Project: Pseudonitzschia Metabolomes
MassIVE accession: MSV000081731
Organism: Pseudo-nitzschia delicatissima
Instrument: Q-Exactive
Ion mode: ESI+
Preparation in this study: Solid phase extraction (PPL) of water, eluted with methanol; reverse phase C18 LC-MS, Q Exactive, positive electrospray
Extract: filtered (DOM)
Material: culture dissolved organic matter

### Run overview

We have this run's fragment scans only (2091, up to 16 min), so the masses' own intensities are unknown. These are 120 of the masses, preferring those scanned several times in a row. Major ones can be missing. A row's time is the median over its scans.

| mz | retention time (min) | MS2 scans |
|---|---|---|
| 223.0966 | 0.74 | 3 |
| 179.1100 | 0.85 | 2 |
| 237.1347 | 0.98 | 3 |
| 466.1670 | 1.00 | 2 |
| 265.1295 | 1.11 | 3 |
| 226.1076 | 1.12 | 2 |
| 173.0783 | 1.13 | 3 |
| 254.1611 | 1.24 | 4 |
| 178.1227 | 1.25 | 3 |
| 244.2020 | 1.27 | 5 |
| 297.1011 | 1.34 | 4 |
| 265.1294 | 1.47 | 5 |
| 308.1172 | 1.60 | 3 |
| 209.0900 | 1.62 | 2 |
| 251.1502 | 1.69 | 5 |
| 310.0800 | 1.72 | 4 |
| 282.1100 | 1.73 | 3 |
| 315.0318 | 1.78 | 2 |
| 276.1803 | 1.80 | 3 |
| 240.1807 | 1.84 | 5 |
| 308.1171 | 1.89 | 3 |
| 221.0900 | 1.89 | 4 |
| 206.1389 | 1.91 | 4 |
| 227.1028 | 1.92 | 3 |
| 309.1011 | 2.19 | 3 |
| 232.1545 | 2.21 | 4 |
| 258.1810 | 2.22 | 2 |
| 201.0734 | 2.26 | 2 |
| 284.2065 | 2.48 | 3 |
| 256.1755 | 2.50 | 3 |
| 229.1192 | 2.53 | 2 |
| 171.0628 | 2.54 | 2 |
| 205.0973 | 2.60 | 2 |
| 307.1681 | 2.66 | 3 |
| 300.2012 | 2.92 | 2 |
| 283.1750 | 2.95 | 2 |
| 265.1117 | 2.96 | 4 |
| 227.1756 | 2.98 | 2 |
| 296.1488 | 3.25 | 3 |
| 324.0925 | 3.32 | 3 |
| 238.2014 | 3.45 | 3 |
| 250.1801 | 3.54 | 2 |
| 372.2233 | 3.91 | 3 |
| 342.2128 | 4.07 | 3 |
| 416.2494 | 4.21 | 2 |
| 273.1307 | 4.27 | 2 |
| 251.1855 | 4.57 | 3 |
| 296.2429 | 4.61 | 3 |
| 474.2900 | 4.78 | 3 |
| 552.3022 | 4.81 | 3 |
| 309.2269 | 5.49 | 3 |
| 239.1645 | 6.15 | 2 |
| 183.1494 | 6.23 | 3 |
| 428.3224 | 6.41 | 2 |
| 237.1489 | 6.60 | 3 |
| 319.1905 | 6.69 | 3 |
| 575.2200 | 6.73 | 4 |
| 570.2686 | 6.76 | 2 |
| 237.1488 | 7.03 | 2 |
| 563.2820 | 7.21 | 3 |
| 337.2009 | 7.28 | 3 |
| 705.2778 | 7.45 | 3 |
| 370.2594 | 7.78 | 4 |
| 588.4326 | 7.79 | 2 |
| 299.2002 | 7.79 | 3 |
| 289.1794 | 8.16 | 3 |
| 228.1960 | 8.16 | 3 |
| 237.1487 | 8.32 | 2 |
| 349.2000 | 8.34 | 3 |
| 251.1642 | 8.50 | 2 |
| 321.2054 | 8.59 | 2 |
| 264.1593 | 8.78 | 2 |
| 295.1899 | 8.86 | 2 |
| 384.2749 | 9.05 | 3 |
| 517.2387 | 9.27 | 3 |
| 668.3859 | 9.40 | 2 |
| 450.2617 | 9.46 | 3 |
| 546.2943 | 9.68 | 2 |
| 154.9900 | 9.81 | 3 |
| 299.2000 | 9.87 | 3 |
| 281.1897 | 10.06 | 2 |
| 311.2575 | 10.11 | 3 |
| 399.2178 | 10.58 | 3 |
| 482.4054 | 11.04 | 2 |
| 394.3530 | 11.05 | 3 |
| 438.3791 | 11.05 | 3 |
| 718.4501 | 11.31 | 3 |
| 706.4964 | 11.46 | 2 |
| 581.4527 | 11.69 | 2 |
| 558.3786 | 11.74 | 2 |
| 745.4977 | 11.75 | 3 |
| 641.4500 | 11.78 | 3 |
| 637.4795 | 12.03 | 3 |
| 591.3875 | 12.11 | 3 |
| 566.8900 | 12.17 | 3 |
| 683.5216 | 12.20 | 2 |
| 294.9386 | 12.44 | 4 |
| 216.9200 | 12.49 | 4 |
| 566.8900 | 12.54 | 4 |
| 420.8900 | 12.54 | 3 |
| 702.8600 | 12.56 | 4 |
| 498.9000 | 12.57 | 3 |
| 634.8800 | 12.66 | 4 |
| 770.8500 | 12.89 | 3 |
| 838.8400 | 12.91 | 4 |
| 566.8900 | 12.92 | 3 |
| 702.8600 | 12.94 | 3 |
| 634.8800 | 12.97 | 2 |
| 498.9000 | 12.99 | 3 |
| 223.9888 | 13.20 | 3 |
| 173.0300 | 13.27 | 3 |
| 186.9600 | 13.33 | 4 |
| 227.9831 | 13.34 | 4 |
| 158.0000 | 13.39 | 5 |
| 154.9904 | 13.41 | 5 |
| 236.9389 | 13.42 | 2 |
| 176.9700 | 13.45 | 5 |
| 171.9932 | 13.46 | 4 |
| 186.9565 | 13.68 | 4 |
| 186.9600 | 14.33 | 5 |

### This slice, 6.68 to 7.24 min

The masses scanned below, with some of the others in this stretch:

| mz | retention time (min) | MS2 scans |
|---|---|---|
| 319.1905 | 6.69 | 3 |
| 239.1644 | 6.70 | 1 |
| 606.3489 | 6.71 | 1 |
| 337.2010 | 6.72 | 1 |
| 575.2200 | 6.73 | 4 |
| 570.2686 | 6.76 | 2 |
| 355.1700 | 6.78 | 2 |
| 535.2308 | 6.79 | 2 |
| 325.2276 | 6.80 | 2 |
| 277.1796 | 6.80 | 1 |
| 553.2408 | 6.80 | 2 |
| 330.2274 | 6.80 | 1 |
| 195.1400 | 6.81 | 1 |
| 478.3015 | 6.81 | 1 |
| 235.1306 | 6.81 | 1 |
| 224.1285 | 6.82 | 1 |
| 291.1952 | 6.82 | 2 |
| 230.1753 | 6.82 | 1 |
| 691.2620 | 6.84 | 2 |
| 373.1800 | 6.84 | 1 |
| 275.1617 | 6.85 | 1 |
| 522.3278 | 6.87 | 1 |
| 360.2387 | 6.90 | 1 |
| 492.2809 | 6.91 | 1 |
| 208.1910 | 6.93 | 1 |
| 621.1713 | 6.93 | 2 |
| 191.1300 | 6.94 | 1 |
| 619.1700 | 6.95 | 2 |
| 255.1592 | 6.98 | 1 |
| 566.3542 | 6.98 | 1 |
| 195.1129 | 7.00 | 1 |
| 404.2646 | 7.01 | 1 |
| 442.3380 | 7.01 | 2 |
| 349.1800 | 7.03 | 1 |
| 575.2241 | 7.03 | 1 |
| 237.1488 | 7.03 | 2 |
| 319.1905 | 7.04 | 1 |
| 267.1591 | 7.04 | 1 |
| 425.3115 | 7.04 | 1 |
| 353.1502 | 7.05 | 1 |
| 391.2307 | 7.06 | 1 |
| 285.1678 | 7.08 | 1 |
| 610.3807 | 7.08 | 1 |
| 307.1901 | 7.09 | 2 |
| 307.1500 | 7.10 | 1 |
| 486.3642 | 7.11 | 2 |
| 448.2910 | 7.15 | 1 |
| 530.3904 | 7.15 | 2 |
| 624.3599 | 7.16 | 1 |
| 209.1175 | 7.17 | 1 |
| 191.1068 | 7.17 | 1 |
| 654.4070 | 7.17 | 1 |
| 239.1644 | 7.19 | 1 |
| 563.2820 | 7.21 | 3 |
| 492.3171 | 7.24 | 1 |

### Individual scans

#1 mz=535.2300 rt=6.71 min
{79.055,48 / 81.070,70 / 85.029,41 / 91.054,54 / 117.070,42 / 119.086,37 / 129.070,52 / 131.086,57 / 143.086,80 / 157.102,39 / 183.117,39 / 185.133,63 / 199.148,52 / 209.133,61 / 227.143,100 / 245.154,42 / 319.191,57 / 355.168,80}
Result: Neutral losses: C6H12O6 to 355.168. Small ions: 157.102 C12H13+, 143.086 C11H11+, 131.086 C10H11+, 129.070 C10H9+, 119.086 C9H11+, 117.070 C9H9+, 91.054 C7H7+, 85.029 C4H5O2+, 81.070 C6H9+, 79.055 C6H7+. Commonly read as 91.054 (benzyl or tropylium), though other structures fit. Tentative formulas, best first: C24H40O11P+, score 0.30; C29H36NaO8+, score 0.14; C26H35N2O10+, score 0.10. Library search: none.

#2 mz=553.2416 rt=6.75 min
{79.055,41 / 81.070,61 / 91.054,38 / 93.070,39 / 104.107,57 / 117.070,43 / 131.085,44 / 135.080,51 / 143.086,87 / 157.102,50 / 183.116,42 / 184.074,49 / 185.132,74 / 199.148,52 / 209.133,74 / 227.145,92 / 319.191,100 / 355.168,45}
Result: Small ions: 157.102 C12H13+, 143.086 C11H11+, 135.080 C9H11O+, 131.085 C10H11+, 117.070 C9H9+, 104.107 C5H14NO+, 93.070 C7H9+, 91.054 C7H7+, 81.070 C6H9+, 79.055 C6H7+. Commonly read as 104.107 (choline), 91.054 (benzyl or tropylium), though other structures fit. No formula scored well. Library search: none.

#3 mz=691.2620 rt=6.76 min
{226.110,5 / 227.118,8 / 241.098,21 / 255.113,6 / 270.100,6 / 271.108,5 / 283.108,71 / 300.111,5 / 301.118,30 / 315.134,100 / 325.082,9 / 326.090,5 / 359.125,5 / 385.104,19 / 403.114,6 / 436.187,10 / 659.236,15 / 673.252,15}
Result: Best ion formula, uncertain: C35H39N4O11+. Estimated probability 0.67.
Peak assignments:
  m/z 227.118 C14H15N2O+
  m/z 241.098 C14H13N2O2+
  m/z 255.113 C15H15N2O2+
  m/z 271.108 C15H15N2O3+
  m/z 283.108 C16H15N2O3+
  m/z 301.118 C16H17N2O4+
  m/z 315.134 C17H19N2O4+
  m/z 325.082 C17H13N2O5+
  m/z 359.125 C18H19N2O6+
  m/z 385.104 C19H17N2O7+
  m/z 403.114 C19H19N2O8+
  m/z 436.187 C24H26N3O5+
  m/z 659.236 C34H35N4O10+ (loss of CH4O)
  m/z 673.252 C35H37N4O10+ (loss of H2O)

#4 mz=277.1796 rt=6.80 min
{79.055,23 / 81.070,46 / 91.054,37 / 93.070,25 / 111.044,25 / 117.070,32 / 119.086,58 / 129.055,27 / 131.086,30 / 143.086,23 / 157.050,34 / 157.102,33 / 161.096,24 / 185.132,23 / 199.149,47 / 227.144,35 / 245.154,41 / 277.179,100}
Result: Ion formula C17H25O3+; adduct and structure open. Estimated probability 1.00.
Peak assignments:
  m/z 79.055 C6H7+
  m/z 81.070 C6H9+
  m/z 91.054 C7H7+
  m/z 93.070 C7H9+
  m/z 111.044 C6H7O2+
  m/z 117.070 C9H9+
  m/z 119.086 C9H11+
  m/z 129.055 C6H9O3+
  m/z 131.086 C10H11+
  m/z 143.086 C11H11+
  m/z 157.102 C12H13+
  m/z 161.096 C11H13O+
  m/z 185.132 C14H17+ (loss of C3H8O3)
  m/z 199.149 C15H19+ (loss of C2H6O3)
  m/z 227.144 C16H19O+
  m/z 245.154 C16H21O2+ (loss of CH4O)
  m/z 277.179 C17H25O3+ (precursor)

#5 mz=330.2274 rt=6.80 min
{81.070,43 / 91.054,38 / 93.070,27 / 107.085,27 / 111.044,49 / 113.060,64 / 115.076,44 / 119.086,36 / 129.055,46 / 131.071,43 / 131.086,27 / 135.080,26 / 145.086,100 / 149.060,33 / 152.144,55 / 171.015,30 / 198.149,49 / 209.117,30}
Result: Ion formula C17H32NO5+; adduct and structure open. Estimated probability 0.99.
Peak assignments:
  m/z 81.070 C6H9+
  m/z 91.054 C7H7+
  m/z 93.070 C7H9+
  m/z 107.085 C8H11+
  m/z 111.044 C6H7O2+
  m/z 113.060 C6H9O2+
  m/z 115.076 C6H11O2+
  m/z 119.086 C9H11+
  m/z 129.055 C6H9O3+
  m/z 131.071 C6H11O3+
  m/z 131.086 C10H11+
  m/z 135.080 C9H11O+
  m/z 145.086 C7H13O3+
  m/z 149.060 C9H9O2+
  m/z 152.144 C10H18N+
  m/z 198.149 C11H20NO2+

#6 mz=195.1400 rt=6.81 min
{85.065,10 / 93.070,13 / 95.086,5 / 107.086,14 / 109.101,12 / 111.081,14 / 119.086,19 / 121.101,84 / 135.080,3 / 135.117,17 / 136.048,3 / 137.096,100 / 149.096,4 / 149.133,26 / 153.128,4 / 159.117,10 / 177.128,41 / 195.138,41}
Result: Ion formula C12H19O2+; adduct and structure open. Estimated probability 0.92.
Peak assignments:
  m/z 85.065 C5H9O+
  m/z 93.070 C7H9+
  m/z 95.086 C7H11+
  m/z 107.086 C8H11+ (loss of C4H8O2)
  m/z 109.101 C8H13+ (loss of C4H6O2)
  m/z 111.081 C7H11O+ (loss of C5H8O)
  m/z 119.086 C9H11+ (loss of C3H8O2)
  m/z 121.101 C9H13+ (loss of C3H6O2)
  m/z 135.117 C10H15+ (loss of C2H4O2)
  m/z 137.096 C9H13O+ (loss of C3H6O)
  m/z 149.096 C10H13O+ (loss of C2H6O)
  m/z 149.133 C11H17+ (loss of CH2O2)
  m/z 153.128 C10H17O+ (loss of C2H2O)
  m/z 159.117 C12H15+ (loss of 2 H2O)
  m/z 177.128 C12H17O+ (loss of H2O)
  m/z 195.138 C12H19O2+ (precursor)

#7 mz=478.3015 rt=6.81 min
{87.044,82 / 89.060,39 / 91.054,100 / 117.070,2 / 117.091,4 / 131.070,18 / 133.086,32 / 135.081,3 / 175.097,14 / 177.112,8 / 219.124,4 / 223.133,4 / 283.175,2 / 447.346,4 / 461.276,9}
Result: [M+NH4]+ of C23H40O9; best candidate, uncertain: OCCOCCOCCOCCOCCOCCOCCOCCOCc1ccccc1. Estimated probability 0.63. Class: Benzene and substituted derivatives.
Peak assignments:
  m/z 87.044 C4H7O2+
  m/z 89.060 C4H9O2+
  m/z 91.054 C7H7+
  m/z 131.070 C6H11O3+
  m/z 133.086 C6H13O3+
  m/z 175.097 C8H15O4+
  m/z 177.112 C8H17O4+
  m/z 219.124 C10H19O5+
  m/z 461.276 C23H41O9+ (loss of NH3)
Structure candidates for C23H40O9 [M+NH4]+, most likely first:
  OCCOCCOCCOCCOCCOCCOCCOCCOCc1ccccc1 (0.63)
  OCCOCCOCCOCCOCCOCCOCCOCC(O)Cc1ccccc1 (0.03)
  other (0.34)

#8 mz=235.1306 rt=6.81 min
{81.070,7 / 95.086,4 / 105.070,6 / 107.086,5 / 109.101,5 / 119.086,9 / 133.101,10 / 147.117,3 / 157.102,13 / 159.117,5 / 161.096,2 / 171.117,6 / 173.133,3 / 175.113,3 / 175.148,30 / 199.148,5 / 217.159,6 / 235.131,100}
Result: Best ion formula, uncertain: C12H20NaO3+. Estimated probability 0.78.
Peak assignments:
  m/z 81.070 C6H9+
  m/z 95.086 C7H11+
  m/z 105.070 C8H9+
  m/z 107.086 C8H11+
  m/z 109.101 C8H13+
  m/z 119.086 C9H11+
  m/z 133.101 C10H13+
  m/z 147.117 C11H15+
  m/z 157.102 C12H13+
  m/z 159.117 C12H15+
  m/z 161.096 C11H13O+
  m/z 175.113 C12H15O+
  m/z 235.131 C12H20NaO3+ (precursor)

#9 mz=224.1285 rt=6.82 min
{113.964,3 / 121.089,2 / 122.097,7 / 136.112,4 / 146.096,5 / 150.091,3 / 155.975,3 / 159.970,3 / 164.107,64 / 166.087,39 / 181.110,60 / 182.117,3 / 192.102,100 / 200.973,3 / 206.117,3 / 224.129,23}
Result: Ion formula C12H18NO3+; adduct and structure open. Estimated probability 1.00.
Peak assignments:
  m/z 122.097 C8H12N+
  m/z 146.096 C10H12N+ (loss of C2H6O3)
  m/z 164.107 C10H14NO+ (loss of C2H4O2)
  m/z 166.087 C9H12NO2+ (loss of C3H6O)
  m/z 181.110 C10H15NO2+•
  m/z 192.102 C11H14NO2+ (loss of CH4O)
  m/z 224.129 C12H18NO3+ (precursor)

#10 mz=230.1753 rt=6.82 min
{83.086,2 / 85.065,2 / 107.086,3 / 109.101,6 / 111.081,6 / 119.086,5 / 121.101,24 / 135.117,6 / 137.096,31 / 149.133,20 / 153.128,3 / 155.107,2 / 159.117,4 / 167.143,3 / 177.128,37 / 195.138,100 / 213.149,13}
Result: Ion C12H24NO3+, likely [M+NH4]+ of C12H20O3; structure open. Estimated probability 0.97. Class: Lactones.
Peak assignments:
  m/z 109.101 C8H13+
  m/z 111.081 C7H11O+
  m/z 119.086 C9H11+
  m/z 121.101 C9H13+
  m/z 135.117 C10H15+
  m/z 137.096 C9H13O+
  m/z 149.133 C11H17+
  m/z 177.128 C12H17O+ (loss of 2 H2O + NH3)
  m/z 195.138 C12H19O2+ (loss of H2O + NH3)
  m/z 213.149 C12H21O3+ (loss of NH3)

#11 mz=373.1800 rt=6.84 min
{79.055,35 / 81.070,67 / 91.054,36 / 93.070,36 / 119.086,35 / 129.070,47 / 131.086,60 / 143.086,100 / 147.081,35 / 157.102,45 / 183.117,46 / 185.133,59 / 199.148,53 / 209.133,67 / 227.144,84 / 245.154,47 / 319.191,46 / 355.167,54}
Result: Tentative formulas, best first: C25H25O3+, score 0.87; C17H29N2O5S+, score 0.11. If C25H25O3+: peaks explained: 227.144 C16H19O+, 209.133 C16H17+, 199.148 C15H19+, 185.133 C14H17+, 183.117 C14H15+, 157.102 C12H13+, 147.081 C10H11O+, 143.086 C11H11+, 131.086 C10H11+, 129.070 C10H9+, 119.086 C9H11+, 93.070 C7H9+, 91.054 C7H7+, 81.070 C6H9+, 79.055 C6H7+. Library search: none.

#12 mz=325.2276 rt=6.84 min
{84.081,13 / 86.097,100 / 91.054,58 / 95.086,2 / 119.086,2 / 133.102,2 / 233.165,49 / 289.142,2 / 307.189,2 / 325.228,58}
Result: Ion formula C21H29N2O+; adduct and structure open. Estimated probability 1.00.
Peak assignments:
  m/z 84.081 C5H10N+
  m/z 86.097 C5H12N+
  m/z 91.054 C7H7+
  m/z 233.165 C14H21N2O+ (loss of C7H8)
  m/z 325.228 C21H29N2O+ (precursor)

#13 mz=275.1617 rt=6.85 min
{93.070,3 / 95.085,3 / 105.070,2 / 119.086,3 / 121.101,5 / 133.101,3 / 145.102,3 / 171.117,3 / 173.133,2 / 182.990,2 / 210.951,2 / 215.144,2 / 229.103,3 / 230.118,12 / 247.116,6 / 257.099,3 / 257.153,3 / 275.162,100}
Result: Ion C15H24NaO3+, likely [M+Na]+ of C15H24O3; structure open. This scan alone may not settle the call. Estimated probability 0.75.
Peak assignments:
  m/z 93.070 C7H9+
  m/z 95.085 C7H11+
  m/z 105.070 C8H9+
  m/z 119.086 C9H11+
  m/z 121.101 C9H13+
  m/z 133.101 C10H13+
  m/z 145.102 C11H13+
  m/z 171.117 C13H15+
  m/z 173.133 C13H17+
  m/z 215.144 C15H19O+
  m/z 275.162 C15H24NaO3+ (precursor)

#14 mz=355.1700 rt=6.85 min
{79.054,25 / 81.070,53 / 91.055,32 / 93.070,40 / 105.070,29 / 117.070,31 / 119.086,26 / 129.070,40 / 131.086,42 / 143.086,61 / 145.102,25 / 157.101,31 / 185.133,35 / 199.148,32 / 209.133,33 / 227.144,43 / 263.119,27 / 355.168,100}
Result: Best ion formula, uncertain: C20H28KO3+. Estimated probability 0.70.
Peak assignments:
  m/z 79.054 C6H7+
  m/z 81.070 C6H9+
  m/z 91.055 C7H7+
  m/z 93.070 C7H9+
  m/z 105.070 C8H9+
  m/z 117.070 C9H9+
  m/z 119.086 C9H11+
  m/z 129.070 C10H9+
  m/z 131.086 C10H11+
  m/z 143.086 C11H11+
  m/z 145.102 C11H13+
  m/z 157.101 C12H13+
  m/z 185.133 C14H17+
  m/z 199.148 C15H19+
  m/z 209.133 C16H17+
  m/z 227.144 C16H19O+
  m/z 263.119 C17H20K+ (loss of C3H8O3)
  m/z 355.168 C20H28KO3+ (precursor)

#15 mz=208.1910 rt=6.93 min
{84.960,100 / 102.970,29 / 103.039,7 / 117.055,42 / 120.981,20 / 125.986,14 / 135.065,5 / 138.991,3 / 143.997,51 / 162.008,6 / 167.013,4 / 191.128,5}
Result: Best ion formula, uncertain: C10H26NO3+. The call may need more than this one scan. Much of the strong signal is not assigned to this ion.

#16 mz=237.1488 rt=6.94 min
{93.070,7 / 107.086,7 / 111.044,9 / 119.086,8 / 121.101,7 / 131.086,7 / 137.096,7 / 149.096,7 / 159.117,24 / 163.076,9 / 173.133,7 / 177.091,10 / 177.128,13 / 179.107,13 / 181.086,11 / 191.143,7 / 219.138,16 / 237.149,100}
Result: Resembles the [M+H]+ spectrum of parthenolide (C=C1C(=O)OC2C1CCC(C)=CCCC1(C)OC21, m/z 249.1485); the precursor differs by -C. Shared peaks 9, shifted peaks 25. Formula C14H20O3, [M+H]+. The formula is firmer than the structure.
Peak assignments:
  m/z 93.070 C7H9+
  m/z 107.086 C8H11+
  m/z 119.086 C9H11+
  m/z 121.101 C9H13+
  m/z 131.086 C10H11+
  m/z 149.096 C10H13O+ (loss of C4H8O2)
  m/z 159.117 C12H15+ (loss of C2H6O3)
  m/z 163.076 C10H11O2+ (loss of C4H10O)
  m/z 173.133 C13H17+ (loss of CH2O2 + H2O)
  m/z 177.091 C11H13O2+ (loss of C3H8O)
  m/z 177.128 C12H17O+ (loss of C2H4O2)
  m/z 179.107 C11H15O2+ (loss of C3H6O)
  m/z 191.143 C13H19O+ (loss of CH2O2)
  m/z 219.138 C14H19O2+ (loss of H2O)
  m/z 237.149 C14H21O3+ (precursor)

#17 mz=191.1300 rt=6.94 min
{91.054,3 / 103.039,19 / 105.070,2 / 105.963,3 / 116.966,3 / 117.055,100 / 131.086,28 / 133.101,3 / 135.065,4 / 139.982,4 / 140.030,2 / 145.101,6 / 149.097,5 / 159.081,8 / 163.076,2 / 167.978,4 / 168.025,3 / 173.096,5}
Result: Small ions: 149.097 C10H13O+, 145.101 C11H13+, 131.086 C10H11+. No formula scored well. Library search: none.

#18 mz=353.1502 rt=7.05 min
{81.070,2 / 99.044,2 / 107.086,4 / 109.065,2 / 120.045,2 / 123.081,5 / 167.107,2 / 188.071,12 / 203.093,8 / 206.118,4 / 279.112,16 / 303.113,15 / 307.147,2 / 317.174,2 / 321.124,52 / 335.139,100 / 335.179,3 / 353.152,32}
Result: Ion formula C20H21N2O4+; adduct and structure open. Estimated probability 0.99.
Peak assignments:
  m/z 123.081 C8H11O+
  m/z 188.071 C11H10NO2+
  m/z 206.118 C12H16NO2+
  m/z 279.112 C17H15N2O2+ (loss of C3H6O2)
  m/z 303.113 C19H15N2O2+
  m/z 321.124 C19H17N2O3+ (loss of CH4O)
  m/z 335.139 C20H19N2O3+ (loss of H2O)
  m/z 353.152 C20H21N2O4+ (precursor)

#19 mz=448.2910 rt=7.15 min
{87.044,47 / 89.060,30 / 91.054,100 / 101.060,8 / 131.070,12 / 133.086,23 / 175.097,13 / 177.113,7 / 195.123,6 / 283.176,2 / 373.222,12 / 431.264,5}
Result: Ion C22H42NO8+, likely [M+NH4]+ of C22H38O8; structure open. Estimated probability 0.90.
Peak assignments:
  m/z 87.044 C4H7O2+
  m/z 89.060 C4H9O2+
  m/z 91.054 C7H7+
  m/z 101.060 C5H9O2+
  m/z 131.070 C6H11O3+
  m/z 133.086 C6H13O3+
  m/z 175.097 C8H15O4+
  m/z 177.113 C8H17O4+
  m/z 195.123 C8H19O5+
  m/z 373.222 C19H33O7+ (loss of C3H9NO)
  m/z 431.264 C22H39O8+ (loss of NH3)
Structure candidates for C22H38O8 [M+NH4]+, most likely first:
  OCCOCCOCCOCCOCCOCCOCCCOCc1ccccc1 (0.11)
  other (0.89)

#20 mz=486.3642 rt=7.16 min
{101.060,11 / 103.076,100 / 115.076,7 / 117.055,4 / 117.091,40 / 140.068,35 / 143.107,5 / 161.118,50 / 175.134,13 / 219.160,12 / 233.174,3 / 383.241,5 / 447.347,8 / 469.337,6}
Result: Ion C23H52NO9+, likely [M+NH4]+ of C23H48O9; structure open. Estimated probability 0.97.
Peak assignments:
  m/z 101.060 C5H9O2+
  m/z 103.076 C5H11O2+
  m/z 115.076 C6H11O2+
  m/z 117.091 C6H13O2+
  m/z 143.107 C8H15O2+
  m/z 161.118 C8H17O3+
  m/z 175.134 C9H19O3+
  m/z 219.160 C11H23O4+
  m/z 469.337 C23H49O9+ (loss of NH3)

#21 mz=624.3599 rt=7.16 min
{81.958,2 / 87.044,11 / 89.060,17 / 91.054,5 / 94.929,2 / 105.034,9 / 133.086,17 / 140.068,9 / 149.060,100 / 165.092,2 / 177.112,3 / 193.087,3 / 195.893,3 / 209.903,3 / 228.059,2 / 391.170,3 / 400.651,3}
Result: Ion C29H54NO13+, likely [M+NH4]+ of C29H50O13; structure open. Estimated probability 0.98.
Peak assignments:
  m/z 87.044 C4H7O2+
  m/z 89.060 C4H9O2+
  m/z 91.054 C7H7+
  m/z 105.034 C7H5O+
  m/z 133.086 C6H13O3+
  m/z 149.060 C9H9O2+
Structure candidates for C29H50O13 [M+NH4]+, most likely first:
  O=C(OCCOCCOCCOCCOCCOCCOCCOCCOCCOCCOCCO)c1ccccc1 (in silico) (0.21)
  other (0.79)

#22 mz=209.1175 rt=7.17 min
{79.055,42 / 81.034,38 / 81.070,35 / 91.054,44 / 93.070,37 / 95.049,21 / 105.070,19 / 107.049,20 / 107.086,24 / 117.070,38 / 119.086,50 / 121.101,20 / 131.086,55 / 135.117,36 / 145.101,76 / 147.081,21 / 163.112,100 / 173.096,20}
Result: Ion formula C12H17O3+; adduct and structure open. Estimated probability 1.00.
Peak assignments:
  m/z 79.055 C6H7+
  m/z 81.034 C5H5O+
  m/z 81.070 C6H9+
  m/z 91.054 C7H7+
  m/z 93.070 C7H9+
  m/z 95.049 C6H7O+
  m/z 105.070 C8H9+
  m/z 107.049 C7H7O+
  m/z 107.086 C8H11+
  m/z 117.070 C9H9+ (loss of C3H8O3)
  m/z 119.086 C9H11+ (loss of C3H6O3)
  m/z 121.101 C9H13+ (loss of C3H4O3)
  m/z 131.086 C10H11+ (loss of C2H6O3)
  m/z 135.117 C10H15+ (loss of C2H2O3)
  m/z 145.101 C11H13+ (loss of CH2O2 + H2O)
  m/z 147.081 C10H11O+ (loss of C2H6O2)
  m/z 163.112 C11H15O+ (loss of CH2O2)
  m/z 173.096 C12H13O+ (loss of 2 H2O)

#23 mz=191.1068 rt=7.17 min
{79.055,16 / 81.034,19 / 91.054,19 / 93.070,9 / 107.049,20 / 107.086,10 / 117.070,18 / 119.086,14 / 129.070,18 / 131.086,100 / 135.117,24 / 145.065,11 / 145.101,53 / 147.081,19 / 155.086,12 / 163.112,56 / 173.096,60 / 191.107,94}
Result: Ion formula C12H15O2+; adduct and structure open. Estimated probability 1.00.
Peak assignments:
  m/z 79.055 C6H7+
  m/z 81.034 C5H5O+
  m/z 91.054 C7H7+
  m/z 93.070 C7H9+ (loss of C5H6O2)
  m/z 107.049 C7H7O+ (loss of C5H8O)
  m/z 107.086 C8H11+ (loss of C4H4O2)
  m/z 117.070 C9H9+ (loss of C3H6O2)
  m/z 119.086 C9H11+ (loss of C3H4O2)
  m/z 129.070 C10H9+ (loss of C2H6O2)
  m/z 131.086 C10H11+ (loss of C2H4O2)
  m/z 135.117 C10H15+ (loss of C2O2)
  m/z 145.065 C10H9O+ (loss of C2H6O)
  m/z 145.101 C11H13+ (loss of CH2O2)
  m/z 147.081 C10H11O+ (loss of C2H4O)
  m/z 155.086 C12H11+ (loss of 2 H2O)
  m/z 163.112 C11H15O+ (loss of CO)
  m/z 173.096 C12H13O+ (loss of H2O)
  m/z 191.107 C12H15O2+ (precursor)

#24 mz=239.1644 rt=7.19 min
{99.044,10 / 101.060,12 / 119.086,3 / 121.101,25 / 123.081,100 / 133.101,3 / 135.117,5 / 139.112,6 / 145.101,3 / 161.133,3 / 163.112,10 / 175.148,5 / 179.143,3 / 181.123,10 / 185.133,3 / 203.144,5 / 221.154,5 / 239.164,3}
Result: Ion formula C14H23O3+; adduct and structure open. Estimated probability 0.97.
Peak assignments:
  m/z 99.044 C5H7O2+
  m/z 101.060 C5H9O2+
  m/z 121.101 C9H13+
  m/z 123.081 C8H11O+
  m/z 135.117 C10H15+
  m/z 139.112 C9H15O+
  m/z 163.112 C11H15O+ (loss of C3H8O2)
  m/z 175.148 C13H19+ (loss of CH2O2 + H2O)
  m/z 181.123 C11H17O2+ (loss of C3H6O)
  m/z 203.144 C14H19O+ (loss of 2 H2O)
  m/z 221.154 C14H21O2+ (loss of H2O)
  m/z 239.164 C14H23O3+ (precursor)

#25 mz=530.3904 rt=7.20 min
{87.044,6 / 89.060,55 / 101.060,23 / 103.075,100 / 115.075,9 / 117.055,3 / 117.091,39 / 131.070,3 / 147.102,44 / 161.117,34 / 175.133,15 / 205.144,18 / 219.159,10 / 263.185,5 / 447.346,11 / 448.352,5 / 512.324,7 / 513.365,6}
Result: Ion C25H56NO10+, likely [M+NH4]+ of C25H52O10; structure open. Estimated probability 0.97.
Peak assignments:
  m/z 87.044 C4H7O2+
  m/z 89.060 C4H9O2+
  m/z 101.060 C5H9O2+
  m/z 103.075 C5H11O2+
  m/z 115.075 C6H11O2+
  m/z 117.091 C6H13O2+
  m/z 147.102 C7H15O3+
  m/z 161.117 C8H17O3+
  m/z 175.133 C9H19O3+
  m/z 205.144 C10H21O4+
  m/z 219.159 C11H23O4+
  m/z 263.185 C13H27O5+
  m/z 513.365 C25H53O10+ (loss of NH3)

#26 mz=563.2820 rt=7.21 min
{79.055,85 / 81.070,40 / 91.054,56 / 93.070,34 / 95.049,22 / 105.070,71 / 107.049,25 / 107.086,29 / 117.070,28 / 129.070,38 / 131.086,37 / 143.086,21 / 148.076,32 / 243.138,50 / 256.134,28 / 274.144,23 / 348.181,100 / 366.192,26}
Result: Small ions: 143.086 C11H11+, 131.086 C10H11+, 129.070 C10H9+, 117.070 C9H9+, 107.086 C8H11+, 107.049 C7H7O+, 105.070 C8H9+, 95.049 C6H7O+, 93.070 C7H9+, 91.054 C7H7+, 81.070 C6H9+, 79.055 C6H7+. Commonly read as 91.054 (benzyl or tropylium), though other structures fit. Tentative formulas, best first: C25H43N2O12+, score 0.44. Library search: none.

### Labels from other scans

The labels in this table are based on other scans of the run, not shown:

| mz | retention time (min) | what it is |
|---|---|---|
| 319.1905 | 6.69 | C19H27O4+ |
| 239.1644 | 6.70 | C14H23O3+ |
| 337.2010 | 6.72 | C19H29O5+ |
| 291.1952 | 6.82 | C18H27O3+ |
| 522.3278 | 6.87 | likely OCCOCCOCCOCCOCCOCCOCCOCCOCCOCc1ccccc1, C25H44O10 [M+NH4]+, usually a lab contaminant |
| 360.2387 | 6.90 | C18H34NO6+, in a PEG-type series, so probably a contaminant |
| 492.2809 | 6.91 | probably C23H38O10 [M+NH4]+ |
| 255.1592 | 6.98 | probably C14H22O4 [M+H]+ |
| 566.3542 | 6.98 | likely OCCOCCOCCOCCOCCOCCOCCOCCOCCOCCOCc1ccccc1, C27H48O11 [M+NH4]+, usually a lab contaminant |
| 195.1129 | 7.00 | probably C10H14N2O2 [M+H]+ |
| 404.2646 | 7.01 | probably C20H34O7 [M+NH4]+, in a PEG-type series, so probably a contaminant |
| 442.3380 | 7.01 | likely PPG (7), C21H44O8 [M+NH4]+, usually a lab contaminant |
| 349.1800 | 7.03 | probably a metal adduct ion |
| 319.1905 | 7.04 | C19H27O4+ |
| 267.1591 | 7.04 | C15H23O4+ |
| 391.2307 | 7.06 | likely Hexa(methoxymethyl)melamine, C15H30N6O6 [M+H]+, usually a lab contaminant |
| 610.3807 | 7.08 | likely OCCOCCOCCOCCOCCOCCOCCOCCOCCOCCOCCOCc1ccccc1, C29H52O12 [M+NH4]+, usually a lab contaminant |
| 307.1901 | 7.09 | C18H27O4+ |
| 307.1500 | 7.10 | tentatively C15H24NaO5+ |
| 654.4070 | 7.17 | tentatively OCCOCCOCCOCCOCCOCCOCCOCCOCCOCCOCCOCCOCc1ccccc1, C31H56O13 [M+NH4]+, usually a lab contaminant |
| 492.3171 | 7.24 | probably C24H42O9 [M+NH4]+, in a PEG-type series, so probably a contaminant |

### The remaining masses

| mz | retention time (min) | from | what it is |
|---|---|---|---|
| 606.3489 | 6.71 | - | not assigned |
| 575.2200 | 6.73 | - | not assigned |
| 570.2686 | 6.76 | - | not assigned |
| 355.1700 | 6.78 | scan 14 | tentatively C20H28KO3+ |
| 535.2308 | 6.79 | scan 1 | not assigned |
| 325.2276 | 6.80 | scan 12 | C21H29N2O+ |
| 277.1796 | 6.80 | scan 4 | C17H25O3+ |
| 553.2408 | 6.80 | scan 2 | not assigned |
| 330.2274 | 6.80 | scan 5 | C17H32NO5+ |
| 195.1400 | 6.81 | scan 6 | C12H19O2+ |
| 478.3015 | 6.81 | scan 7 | tentatively OCCOCCOCCOCCOCCOCCOCCOCCOCc1ccccc1, C23H40O9 [M+NH4]+, usually a lab contaminant |
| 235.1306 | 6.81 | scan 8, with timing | probably [M+Na]+ of the molecule that gives 230.1753 (C12H20O3) |
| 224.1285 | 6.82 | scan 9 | C12H18NO3+ |
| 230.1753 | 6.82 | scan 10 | probably C12H20O3 [M+NH4]+ |
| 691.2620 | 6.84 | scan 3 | tentatively C35H39N4O11+ |
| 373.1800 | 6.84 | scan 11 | not assigned |
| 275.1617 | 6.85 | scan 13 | probably C15H24O3 [M+Na]+ |
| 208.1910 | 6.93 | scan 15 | tentatively C10H26NO3+ (the spectrum may be mixed) |
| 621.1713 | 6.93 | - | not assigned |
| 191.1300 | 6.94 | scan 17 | not assigned |
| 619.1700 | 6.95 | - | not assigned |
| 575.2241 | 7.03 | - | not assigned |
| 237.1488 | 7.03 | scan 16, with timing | probably [M+H-H2O]+ of the molecule that gives 255.1592 (C14H22O4) |
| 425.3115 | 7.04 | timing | probably [M+H]+ of the molecule that gives 442.3380 (likely PPG (7)), usually a lab contaminant |
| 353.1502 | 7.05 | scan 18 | C20H21N2O4+ |
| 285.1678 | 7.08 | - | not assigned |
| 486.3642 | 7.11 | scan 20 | probably C23H48O9 [M+NH4]+ |
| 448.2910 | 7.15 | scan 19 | probably C22H38O8 [M+NH4]+, in a PEG-type series, so probably a contaminant |
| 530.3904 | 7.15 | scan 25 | probably C25H52O10 [M+NH4]+ |
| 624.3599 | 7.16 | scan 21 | probably C29H50O13 [M+NH4]+ |
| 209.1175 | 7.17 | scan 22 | C12H17O3+ |
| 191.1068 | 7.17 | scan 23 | C12H15O2+ |
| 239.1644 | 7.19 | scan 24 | C14H23O3+ |
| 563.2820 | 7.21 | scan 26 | not assigned |

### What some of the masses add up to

- At 6.82 min, 2 masses probably come from one molecule, C12H20O3: 230.1753 [M+NH4]+ and 235.1306 [M+Na]+.
- At 6.98 min, 2 masses probably come from one molecule, C14H22O4: 255.1592 [M+H]+ and 237.1488 [M+H-H2O]+.
- At 7.01 min, 2 masses probably come from one molecule, likely PPG (7) (C21H44O8), usually a lab contaminant: 442.3380 [M+NH4]+ and 425.3115 [M+H]+.